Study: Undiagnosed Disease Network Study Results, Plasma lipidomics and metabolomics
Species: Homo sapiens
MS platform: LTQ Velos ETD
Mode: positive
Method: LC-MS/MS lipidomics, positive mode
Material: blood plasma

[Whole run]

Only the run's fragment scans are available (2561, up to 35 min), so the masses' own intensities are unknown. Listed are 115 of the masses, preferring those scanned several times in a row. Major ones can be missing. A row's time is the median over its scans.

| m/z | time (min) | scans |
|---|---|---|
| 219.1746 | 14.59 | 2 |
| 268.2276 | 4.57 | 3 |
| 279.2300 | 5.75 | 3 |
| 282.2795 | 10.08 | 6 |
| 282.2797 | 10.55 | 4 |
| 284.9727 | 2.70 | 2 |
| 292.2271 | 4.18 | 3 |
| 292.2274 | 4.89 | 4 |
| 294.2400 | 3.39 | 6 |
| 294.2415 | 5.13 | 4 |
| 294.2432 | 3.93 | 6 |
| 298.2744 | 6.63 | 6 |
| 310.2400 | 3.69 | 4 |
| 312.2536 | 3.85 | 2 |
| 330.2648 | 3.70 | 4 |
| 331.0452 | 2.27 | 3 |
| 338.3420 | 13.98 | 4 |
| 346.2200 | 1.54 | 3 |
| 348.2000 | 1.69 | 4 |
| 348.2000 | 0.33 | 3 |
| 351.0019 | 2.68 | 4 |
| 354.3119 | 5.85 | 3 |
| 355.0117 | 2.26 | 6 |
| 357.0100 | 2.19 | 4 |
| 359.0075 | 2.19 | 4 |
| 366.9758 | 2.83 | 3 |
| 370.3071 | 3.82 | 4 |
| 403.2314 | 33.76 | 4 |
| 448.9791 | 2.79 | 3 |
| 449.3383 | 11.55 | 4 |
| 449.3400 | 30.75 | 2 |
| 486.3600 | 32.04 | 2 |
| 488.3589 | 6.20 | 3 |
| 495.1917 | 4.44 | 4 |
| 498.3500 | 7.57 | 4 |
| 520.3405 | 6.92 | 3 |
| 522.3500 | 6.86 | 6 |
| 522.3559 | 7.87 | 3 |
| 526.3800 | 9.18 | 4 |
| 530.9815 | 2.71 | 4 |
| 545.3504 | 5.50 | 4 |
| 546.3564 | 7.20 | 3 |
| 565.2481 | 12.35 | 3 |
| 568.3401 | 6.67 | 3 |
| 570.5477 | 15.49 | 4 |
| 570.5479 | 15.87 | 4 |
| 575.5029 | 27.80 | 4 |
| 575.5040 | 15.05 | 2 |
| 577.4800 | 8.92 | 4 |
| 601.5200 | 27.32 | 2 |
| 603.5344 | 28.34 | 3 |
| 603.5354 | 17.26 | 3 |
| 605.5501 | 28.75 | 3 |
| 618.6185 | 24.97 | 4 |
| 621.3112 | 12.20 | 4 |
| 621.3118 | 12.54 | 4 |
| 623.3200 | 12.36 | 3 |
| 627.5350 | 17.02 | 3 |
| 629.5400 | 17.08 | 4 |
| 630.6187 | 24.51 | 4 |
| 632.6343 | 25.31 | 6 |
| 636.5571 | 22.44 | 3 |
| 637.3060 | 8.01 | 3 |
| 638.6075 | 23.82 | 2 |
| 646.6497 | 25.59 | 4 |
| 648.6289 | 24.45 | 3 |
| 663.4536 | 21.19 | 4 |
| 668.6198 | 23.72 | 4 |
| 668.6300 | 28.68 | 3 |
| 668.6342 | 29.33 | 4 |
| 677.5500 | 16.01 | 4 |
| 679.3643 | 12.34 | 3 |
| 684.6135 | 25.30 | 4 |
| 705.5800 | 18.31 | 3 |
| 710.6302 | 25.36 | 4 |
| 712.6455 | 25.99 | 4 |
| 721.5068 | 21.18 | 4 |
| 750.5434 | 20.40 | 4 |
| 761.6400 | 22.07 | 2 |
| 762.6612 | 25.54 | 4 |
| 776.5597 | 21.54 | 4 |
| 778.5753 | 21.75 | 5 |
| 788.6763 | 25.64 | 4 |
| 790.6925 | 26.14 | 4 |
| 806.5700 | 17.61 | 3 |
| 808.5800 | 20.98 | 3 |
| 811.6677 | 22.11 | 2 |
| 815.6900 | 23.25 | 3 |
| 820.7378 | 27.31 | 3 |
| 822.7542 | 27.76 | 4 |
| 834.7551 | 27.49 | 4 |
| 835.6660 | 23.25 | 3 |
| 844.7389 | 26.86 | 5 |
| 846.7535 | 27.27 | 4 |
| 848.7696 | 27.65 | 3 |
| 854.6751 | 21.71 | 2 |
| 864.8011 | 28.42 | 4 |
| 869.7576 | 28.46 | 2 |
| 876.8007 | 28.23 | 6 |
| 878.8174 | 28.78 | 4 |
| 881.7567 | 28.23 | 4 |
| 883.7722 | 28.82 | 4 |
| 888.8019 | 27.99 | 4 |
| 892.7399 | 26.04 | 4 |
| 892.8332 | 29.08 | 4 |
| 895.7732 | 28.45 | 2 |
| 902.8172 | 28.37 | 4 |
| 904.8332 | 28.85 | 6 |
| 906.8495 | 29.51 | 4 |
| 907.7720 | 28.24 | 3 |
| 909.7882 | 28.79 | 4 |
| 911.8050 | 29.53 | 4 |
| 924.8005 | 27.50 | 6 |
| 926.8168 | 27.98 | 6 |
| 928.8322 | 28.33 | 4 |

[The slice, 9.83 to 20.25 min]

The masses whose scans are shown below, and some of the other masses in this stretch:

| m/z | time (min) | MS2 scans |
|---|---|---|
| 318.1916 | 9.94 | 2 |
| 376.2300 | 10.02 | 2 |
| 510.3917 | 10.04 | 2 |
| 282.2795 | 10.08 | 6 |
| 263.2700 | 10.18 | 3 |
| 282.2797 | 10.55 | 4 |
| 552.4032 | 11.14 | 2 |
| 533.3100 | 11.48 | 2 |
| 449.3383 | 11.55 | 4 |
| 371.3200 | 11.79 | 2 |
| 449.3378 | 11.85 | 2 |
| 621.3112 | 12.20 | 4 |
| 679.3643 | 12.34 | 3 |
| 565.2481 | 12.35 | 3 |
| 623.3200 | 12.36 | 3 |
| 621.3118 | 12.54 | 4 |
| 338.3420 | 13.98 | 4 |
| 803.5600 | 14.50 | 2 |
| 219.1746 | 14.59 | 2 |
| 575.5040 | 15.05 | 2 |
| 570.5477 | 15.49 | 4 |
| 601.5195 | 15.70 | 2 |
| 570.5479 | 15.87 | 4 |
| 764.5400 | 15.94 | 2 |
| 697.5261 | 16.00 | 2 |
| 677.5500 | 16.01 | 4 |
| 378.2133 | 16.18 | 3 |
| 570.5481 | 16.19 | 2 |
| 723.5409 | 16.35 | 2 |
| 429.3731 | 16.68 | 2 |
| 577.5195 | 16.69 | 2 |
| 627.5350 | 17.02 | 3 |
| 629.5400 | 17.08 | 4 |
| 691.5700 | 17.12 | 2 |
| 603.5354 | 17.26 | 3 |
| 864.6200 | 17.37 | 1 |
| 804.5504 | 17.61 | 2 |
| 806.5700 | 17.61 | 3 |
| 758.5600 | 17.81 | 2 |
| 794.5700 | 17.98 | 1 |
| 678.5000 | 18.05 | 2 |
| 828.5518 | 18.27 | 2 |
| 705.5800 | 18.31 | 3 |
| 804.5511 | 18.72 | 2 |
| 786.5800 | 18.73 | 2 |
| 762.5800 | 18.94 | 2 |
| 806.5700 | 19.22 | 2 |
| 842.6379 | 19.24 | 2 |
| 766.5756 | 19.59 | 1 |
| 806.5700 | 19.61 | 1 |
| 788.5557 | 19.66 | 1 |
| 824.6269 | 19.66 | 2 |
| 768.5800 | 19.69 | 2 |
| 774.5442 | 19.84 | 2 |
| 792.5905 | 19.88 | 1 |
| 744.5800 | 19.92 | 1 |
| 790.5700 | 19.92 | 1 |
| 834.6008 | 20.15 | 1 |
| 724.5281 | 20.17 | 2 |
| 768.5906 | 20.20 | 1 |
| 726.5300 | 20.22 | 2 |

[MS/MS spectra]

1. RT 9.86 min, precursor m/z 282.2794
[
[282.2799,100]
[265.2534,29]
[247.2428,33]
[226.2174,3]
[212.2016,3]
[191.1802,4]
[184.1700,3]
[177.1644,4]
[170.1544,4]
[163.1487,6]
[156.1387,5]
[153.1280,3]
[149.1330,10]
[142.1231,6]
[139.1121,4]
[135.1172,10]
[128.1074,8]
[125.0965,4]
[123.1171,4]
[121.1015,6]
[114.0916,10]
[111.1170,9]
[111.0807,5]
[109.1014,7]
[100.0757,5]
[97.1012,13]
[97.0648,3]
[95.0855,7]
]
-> Tentatively the lipid FA 18:1 amide (C18H35NO, [M+H]+). (p = 0.53).
Fragment ions: 95.0855 C7H11+; 97.0648 C6H9O+; 97.1012 C7H13+; 100.0757 C5H10NO+; 109.1014 C8H13+; 111.0807 C7H11O+; 111.1170 C8H15+; 114.0916 C6H12NO+; 121.1015 C9H13+; 123.1171 C9H15+; 125.0965 C8H13O+; 128.1074 C7H14NO+; 135.1172 C10H15+; 139.1121 C9H15O+; 142.1231 C8H16NO+; 149.1330 C11H17+; 153.1280 C10H17O+; 156.1387 C9H18NO+; 170.1544 C10H20NO+; 184.1700 C11H22NO+; 212.2016 C13H26NO+; 226.2174 C14H28NO+; 247.2428 C18H31+; 265.2534 C18H33O+; 282.2799 precursor

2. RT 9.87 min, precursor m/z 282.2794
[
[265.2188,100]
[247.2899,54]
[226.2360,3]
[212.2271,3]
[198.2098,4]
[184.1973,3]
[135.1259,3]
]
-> Ion formula probably C18H36NO+. This scan alone may not settle the call. Some main peaks are unassigned, so the spectrum may be mixed.

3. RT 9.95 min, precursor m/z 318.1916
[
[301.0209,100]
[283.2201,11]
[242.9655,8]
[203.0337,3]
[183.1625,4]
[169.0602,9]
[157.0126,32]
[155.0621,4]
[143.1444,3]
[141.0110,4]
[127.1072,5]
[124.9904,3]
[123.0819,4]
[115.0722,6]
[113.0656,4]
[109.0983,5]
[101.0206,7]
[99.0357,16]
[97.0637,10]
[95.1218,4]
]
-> Composition C15H28NO6+; not identified further. This scan alone may not settle the call. Some main peaks are unassigned, so the spectrum may be mixed.

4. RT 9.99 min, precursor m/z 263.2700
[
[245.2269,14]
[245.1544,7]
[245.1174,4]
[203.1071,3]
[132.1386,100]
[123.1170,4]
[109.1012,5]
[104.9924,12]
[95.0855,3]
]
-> Ion formula probably C14H35N2O2+. (p = 0.74).
Fragment ions: 109.1012 C8H13+; 123.1170 C9H15+; 132.1386 C7H18NO+

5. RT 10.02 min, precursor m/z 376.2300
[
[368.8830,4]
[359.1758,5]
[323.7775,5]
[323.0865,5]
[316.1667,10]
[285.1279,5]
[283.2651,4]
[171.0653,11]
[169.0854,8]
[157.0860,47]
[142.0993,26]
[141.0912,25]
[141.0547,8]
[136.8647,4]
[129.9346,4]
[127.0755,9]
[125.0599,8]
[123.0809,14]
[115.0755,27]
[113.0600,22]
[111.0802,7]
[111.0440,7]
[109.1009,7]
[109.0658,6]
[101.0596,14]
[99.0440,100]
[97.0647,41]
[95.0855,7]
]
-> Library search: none. Tentative formulas, best first: C16H35NNaO7+, score 0.80. If right, neutral C16H35NO7, [M+Na]+. If C16H35NNaO7+: fragment formulas: 171.0653 C8H11O4+, 169.0854 C9H13O3+, 157.0860 C8H13O3+, 141.0912 C8H13O2+, 141.0547 C7H9O3+, 127.0755 C7H11O2+, 125.0599 C7H9O2+, 123.0809 C8H11O+, 115.0755 C6H11O2+, 113.0600 C6H9O2+, 111.0802 C7H11O+, 111.0440 C6H7O2+, 109.1009 C8H13+, 109.0658 C7H9O+, 101.0596 C5H9O2+, 99.0440 C5H7O2+, 97.0647 C6H9O+, 95.0855 C7H11+.

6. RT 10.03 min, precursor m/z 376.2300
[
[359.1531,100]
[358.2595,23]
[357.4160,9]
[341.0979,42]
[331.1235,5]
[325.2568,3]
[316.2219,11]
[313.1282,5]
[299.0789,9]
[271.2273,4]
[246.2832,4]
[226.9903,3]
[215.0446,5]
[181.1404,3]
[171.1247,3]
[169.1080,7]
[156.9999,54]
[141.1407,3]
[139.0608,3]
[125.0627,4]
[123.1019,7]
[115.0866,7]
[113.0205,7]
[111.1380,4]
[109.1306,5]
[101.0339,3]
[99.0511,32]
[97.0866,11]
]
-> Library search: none. Formula: undetermined. By mass alone: 169.1080 C7H13N4O+, 115.0866 C5H11N2O+.

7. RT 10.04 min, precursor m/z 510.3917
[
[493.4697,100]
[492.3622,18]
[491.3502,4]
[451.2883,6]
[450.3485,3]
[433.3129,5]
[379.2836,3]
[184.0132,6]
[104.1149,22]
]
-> Ion formula probably C26H57NO6P+. This scan alone may not settle the call.

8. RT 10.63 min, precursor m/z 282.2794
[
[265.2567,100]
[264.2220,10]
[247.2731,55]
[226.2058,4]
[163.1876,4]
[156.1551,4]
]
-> Ion formula probably C18H36NO+.

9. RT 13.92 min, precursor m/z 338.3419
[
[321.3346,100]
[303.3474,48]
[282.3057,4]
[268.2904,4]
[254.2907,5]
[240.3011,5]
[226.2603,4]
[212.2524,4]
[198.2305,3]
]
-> Composition C22H44NO+; not identified further. This scan alone may not settle the call. Some main peaks are unassigned, so the spectrum may be mixed.

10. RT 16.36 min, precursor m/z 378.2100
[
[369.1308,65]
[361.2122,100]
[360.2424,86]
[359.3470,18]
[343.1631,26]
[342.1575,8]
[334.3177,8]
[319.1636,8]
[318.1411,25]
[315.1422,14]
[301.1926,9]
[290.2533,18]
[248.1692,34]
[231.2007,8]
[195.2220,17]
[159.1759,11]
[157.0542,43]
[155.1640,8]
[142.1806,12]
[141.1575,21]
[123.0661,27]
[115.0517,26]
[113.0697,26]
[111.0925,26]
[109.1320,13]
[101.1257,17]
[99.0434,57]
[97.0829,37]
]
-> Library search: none. Formula: undetermined.

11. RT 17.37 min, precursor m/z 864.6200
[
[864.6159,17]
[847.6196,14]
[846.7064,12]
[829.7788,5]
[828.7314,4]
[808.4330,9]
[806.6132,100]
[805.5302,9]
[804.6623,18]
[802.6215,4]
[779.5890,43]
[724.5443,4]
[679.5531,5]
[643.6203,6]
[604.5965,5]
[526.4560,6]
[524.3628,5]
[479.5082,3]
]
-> Ion formula probably C46H90NO11S+. This scan alone may not settle the call.

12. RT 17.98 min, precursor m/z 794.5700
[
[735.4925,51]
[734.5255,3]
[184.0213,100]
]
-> Ion formula probably C45H81NO8P+. This scan alone may not settle the call.

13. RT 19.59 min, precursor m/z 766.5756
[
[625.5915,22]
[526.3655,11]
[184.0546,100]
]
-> Composition C44H81NO7P+; not identified further. This scan alone may not settle the call. Some main peaks are unassigned, so the spectrum may be mixed.

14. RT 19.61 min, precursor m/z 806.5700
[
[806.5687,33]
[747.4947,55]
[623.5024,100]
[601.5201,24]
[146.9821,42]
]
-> Probably PC 36:3, C44H82NO8P, as [M+Na]+. (p = 0.83).
Fragment ions: 146.9821 C2H5NaO4P+; 601.5201 C39H69O4+; 747.4947 C41H73NaO8P+; 806.5687 precursor

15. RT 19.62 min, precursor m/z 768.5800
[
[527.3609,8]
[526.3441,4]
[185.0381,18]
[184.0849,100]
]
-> Ion formula probably C44H81NO7P+. The selected precursor is its M+2 isotope peak.

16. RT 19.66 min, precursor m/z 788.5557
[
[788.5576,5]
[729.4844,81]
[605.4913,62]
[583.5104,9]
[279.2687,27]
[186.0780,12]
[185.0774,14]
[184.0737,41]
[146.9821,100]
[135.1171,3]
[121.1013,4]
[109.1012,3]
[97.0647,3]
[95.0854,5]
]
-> [M+Na]+ of PC O-36:5, C44H80NO7P. (p = 0.91).
Fragment ions: 95.0854 C7H11+; 121.1013 C9H13+; 146.9821 C2H5NaO4P+; 279.2687 C19H35O+; 583.5104 C39H67O3+; 729.4844 C41H71NaO7P+; 788.5576 precursor

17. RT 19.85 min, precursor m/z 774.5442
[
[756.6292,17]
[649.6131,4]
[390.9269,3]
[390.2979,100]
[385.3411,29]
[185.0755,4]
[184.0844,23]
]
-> Ion formula probably C45H77NO7P+. This scan alone may not settle the call.

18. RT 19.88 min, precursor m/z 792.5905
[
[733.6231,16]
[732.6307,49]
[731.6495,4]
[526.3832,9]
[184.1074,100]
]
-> Ion formula probably C46H83NO7P+. Some main peaks are unassigned, so the spectrum may be mixed.

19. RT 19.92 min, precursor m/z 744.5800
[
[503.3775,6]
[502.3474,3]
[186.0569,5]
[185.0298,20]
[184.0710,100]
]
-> Ion formula probably C42H81NO7P+. The selected precursor is its M+2 isotope peak.

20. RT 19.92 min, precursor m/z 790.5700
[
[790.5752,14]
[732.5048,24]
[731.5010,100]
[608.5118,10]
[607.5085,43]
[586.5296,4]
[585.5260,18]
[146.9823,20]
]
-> C44H82NNaO7P+; most likely C44H82NO7P as [M+Na]+. No structure assigned. (p = 0.77). Likely class: Glycerophospholipids.
Fragment ions: 146.9823 C2H5NaO4P+; 585.5260 C39H69O3+; 731.5010 C41H73NaO7P+; 790.5752 precursor

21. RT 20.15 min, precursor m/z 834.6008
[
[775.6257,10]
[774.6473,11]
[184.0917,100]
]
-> Ion formula probably C48H85NO8P+. Some main peaks are unassigned, so the spectrum may be mixed.

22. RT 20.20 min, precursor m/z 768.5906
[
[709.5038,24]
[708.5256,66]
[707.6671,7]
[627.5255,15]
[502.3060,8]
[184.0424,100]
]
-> Ion formula probably C44H83NO7P+.

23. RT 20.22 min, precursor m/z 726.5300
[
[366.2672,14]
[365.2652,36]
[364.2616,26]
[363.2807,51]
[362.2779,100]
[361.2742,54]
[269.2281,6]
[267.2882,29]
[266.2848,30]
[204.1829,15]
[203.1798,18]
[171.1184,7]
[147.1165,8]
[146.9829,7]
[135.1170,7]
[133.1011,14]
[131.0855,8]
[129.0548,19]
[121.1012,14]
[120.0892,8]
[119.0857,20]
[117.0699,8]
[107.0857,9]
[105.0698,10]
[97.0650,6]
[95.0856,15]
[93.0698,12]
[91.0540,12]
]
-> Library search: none. Formula: undetermined. By mass alone: 147.1165 C11H15+, 135.1170 C10H15+, 133.1011 C10H13+, 131.0855 C10H11+, 129.0548 C6H9O3+, 121.1012 C9H13+, 119.0857 C9H11+, 117.0699 C9H9+, 107.0857 C8H11+, 105.0698 C8H9+, 97.0650 C6H9O+, 95.0856 C7H11+, 93.0698 C7H9+, 91.0540 C7H7+.

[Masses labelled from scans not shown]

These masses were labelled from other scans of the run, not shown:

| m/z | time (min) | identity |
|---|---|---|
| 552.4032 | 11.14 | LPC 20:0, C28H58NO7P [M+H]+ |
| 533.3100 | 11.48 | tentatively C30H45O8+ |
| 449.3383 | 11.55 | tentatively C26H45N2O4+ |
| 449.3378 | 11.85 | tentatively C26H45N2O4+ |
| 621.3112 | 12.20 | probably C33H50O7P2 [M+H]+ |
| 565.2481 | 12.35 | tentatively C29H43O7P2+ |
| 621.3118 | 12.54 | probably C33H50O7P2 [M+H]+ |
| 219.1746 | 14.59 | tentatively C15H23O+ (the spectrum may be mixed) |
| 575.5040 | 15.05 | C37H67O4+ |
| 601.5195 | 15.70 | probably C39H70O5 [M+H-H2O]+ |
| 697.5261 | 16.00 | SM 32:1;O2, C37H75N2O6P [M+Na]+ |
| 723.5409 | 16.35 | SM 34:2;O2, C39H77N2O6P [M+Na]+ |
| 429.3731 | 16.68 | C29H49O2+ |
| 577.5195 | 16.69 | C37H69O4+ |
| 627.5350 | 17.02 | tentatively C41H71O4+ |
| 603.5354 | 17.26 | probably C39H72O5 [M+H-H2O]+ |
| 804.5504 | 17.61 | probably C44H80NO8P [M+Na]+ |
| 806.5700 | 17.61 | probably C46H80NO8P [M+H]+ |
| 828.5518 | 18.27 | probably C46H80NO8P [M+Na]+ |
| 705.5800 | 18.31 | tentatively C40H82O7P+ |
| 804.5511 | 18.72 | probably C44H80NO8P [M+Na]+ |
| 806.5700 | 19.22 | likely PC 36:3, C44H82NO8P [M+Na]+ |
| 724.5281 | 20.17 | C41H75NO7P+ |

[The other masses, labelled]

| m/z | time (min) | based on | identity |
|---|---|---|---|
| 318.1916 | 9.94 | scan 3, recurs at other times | probably C15H28NO6+ (the spectrum may be mixed) (perhaps background, or a peak's tail) |
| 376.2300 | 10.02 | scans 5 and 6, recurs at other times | unknown (perhaps background, or a peak's tail) |
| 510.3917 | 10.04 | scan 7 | tentatively C26H57NO6P+ |
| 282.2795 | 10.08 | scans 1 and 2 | tentatively FA 18:1 amide, C18H35NO [M+H]+, usually a lab contaminant |
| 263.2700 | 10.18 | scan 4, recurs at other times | tentatively C14H35N2O2+ (perhaps background, or a peak's tail) |
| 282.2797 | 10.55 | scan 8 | tentatively C18H36NO+ |
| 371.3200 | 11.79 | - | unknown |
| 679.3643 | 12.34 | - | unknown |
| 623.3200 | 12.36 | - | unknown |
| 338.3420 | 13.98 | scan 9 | probably C22H44NO+ (the spectrum may be mixed) |
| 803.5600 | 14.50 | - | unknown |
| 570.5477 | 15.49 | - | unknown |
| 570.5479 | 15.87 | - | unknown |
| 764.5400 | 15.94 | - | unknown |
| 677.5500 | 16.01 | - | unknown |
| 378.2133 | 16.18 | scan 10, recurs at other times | unknown (perhaps background, or a peak's tail) |
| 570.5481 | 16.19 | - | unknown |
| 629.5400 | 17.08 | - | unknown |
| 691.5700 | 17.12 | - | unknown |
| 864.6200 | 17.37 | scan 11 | tentatively C46H90NO11S+ |
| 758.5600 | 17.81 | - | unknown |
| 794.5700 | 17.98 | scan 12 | tentatively C45H81NO8P+ |
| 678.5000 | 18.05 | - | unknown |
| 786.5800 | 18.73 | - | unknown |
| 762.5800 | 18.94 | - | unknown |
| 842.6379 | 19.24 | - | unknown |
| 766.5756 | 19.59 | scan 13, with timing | probably [M+H]+ of the molecule that gives 788.5557 (PC O-36:5) |
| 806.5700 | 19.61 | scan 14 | likely PC 36:3, C44H82NO8P [M+Na]+ |
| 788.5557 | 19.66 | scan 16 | PC O-36:5, C44H80NO7P [M+Na]+ |
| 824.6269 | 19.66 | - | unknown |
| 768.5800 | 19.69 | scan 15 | perhaps an isotope peak of C44H81NO7P+ |
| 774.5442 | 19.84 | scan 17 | tentatively C45H77NO7P+ |
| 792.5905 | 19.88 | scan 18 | tentatively C46H83NO7P+ (the spectrum may be mixed) |
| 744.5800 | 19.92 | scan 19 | perhaps an isotope peak of C42H81NO7P+ |
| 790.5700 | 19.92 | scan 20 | probably C44H82NO7P [M+Na]+ |
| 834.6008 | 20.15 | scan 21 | tentatively C48H85NO8P+ (the spectrum may be mixed) |
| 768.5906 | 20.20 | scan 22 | tentatively C44H83NO7P+ |
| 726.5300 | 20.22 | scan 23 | unknown |

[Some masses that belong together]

- At 19.66 min, 2 masses probably come from one molecule, PC O-36:5 (C44H80NO7P): 788.5557 [M+Na]+ and 766.5756 [M+H]+.